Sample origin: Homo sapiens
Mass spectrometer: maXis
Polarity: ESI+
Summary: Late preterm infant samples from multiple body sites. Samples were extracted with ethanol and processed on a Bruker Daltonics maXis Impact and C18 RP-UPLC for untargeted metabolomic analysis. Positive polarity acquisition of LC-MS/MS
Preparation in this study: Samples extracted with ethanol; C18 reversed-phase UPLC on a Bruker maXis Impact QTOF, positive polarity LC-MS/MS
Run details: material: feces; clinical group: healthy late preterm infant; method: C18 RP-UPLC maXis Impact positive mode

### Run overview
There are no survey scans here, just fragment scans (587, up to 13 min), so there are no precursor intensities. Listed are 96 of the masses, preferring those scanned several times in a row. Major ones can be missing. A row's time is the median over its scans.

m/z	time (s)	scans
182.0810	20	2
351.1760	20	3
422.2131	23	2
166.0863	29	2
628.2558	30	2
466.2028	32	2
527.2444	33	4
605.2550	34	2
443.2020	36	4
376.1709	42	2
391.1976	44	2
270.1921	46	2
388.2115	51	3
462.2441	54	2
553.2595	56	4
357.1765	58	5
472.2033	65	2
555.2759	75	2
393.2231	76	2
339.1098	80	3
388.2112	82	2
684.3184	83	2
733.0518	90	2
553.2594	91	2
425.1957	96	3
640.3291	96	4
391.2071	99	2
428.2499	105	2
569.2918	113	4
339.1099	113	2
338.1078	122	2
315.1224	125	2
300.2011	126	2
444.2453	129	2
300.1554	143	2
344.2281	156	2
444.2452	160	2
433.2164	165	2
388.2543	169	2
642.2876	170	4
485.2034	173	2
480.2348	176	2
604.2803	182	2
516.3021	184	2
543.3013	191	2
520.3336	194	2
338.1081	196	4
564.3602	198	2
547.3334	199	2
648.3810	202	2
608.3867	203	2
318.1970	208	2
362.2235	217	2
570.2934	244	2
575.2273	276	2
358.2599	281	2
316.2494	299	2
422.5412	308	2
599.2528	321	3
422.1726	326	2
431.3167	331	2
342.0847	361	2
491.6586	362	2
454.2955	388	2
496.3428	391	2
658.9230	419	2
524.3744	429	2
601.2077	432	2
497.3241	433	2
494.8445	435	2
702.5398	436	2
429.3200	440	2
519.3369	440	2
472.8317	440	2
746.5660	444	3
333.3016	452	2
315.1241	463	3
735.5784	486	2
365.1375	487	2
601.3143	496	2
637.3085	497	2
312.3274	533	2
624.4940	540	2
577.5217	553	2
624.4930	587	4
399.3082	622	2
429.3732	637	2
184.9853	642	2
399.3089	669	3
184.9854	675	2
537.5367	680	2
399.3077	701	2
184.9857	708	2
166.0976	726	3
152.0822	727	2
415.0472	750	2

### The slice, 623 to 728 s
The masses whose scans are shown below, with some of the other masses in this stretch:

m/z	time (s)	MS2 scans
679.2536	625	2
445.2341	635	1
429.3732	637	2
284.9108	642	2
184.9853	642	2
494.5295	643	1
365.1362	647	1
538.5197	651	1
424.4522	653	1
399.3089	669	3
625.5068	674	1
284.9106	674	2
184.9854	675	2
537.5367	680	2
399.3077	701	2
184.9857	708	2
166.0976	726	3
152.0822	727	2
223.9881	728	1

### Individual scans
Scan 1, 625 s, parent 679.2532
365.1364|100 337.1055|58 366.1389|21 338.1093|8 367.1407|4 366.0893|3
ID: Tentative formulas, best first: C40H39O10+, score 0.15. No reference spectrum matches.

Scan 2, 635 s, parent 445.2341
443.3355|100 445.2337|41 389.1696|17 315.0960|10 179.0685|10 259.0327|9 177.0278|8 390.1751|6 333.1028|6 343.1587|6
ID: Composition C20H39NaO7P+; not identified further. Another ion of the same compound would help confirm this. Some main peaks are unassigned, so the spectrum may be mixed.

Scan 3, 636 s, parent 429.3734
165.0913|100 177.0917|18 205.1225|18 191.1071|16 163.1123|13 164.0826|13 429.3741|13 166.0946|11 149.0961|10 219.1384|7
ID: Composition C29H49O2+; not identified further. Class: Prenol lipids.
Structure candidates, most likely first:
Cc1c(C)c2c(c(C)c1O)C=CC(C)(CCCC(C)CCCC(C)CCCC(C)C)O2 as [M+H]+, p=0.12
Tocopherylquinone, CC1=C(C)C(=O)C(CCC(C)(O)CCCC(C)CCCC(C)CCCC(C)C)=C(C)C1=O as [M+H-H2O]+, p=0.09
Cc1c(C)c2c(c(C)c1O)CCC(C)(CCCC(C)CCCC(C)CCCC(C)(C)O)O2 as [M+H-H2O]+, p=0.04
13-hydroxy-alpha-tocopherol, Cc1c(C)c2c(c(C)c1O)CCC(C)(CCCC(C)CCCC(C)CCCC(C)CO)O2 as [M+H-H2O]+, p=0.03
not listed, p=0.72
Peaks:
149.0961 = C10H13O+
163.1123 = C11H15O+
165.0913 = C10H13O2+
177.0917 = C11H13O2+
191.1071 = C12H15O2+
205.1225 = C13H17O2+
219.1384 = C14H19O2+
429.3741 = precursor

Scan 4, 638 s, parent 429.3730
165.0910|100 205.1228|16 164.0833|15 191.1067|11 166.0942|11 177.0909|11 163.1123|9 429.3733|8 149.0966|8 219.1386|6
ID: C29H49O2+; most likely C29H48O2 as [M+H]+. No structure assigned. Class: Prenol lipids.
Peaks:
149.0966 = C10H13O+
163.1123 = C11H15O+
165.0910 = C10H13O2+
177.0909 = C11H13O2+
191.1067 = C12H15O2+
205.1228 = C13H17O2+
219.1386 = C14H19O2+
429.3733 = precursor

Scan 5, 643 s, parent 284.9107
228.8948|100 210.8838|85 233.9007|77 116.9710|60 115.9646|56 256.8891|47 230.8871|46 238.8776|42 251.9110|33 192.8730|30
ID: Likely inorganic or metal-containing ion.

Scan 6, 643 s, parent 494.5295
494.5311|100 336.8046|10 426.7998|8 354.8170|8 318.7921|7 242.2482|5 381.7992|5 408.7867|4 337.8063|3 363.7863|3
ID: Likely inorganic or metal-containing ion.

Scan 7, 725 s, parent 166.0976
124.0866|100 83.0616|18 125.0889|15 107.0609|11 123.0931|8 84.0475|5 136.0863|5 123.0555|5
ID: C8H12N3O+; most likely C8H11N3O as [M+H]+. No structure assigned.
Peaks:
83.0616 = C4H7N2+
107.0609 = C6H7N2+
123.0555 = C6H7N2O+
123.0931 = C7H11N2+
124.0866 = C6H10N3+
136.0863 = C7H10N3+

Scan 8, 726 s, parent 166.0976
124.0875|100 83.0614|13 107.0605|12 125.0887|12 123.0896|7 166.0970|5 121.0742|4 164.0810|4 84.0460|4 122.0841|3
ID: C8H12N3O+; most likely C8H11N3O as [M+H]+. No structure assigned.
Peaks:
83.0614 = C4H7N2+
107.0605 = C6H7N2+
124.0875 = C6H10N3+
166.0970 = precursor

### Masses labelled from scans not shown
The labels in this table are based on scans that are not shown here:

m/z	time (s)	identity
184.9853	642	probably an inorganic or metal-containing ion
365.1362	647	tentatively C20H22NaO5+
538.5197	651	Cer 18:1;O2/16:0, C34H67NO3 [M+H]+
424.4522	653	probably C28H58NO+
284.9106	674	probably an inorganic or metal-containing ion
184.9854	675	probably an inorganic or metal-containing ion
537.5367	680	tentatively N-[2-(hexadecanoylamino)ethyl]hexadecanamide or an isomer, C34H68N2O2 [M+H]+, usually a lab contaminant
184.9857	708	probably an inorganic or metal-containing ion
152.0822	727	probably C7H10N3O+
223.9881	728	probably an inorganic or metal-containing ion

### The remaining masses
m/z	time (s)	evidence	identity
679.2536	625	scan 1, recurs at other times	unknown (perhaps background, or a peak's tail)
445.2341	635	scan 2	probably C20H39NaO7P+ (the spectrum may be mixed)
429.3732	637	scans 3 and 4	probably C29H48O2 [M+H]+
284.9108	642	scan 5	probably an inorganic or metal-containing ion
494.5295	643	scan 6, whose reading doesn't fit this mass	unknown
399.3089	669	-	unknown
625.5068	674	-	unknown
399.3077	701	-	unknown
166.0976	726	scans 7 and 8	probably C8H11N3O [M+H]+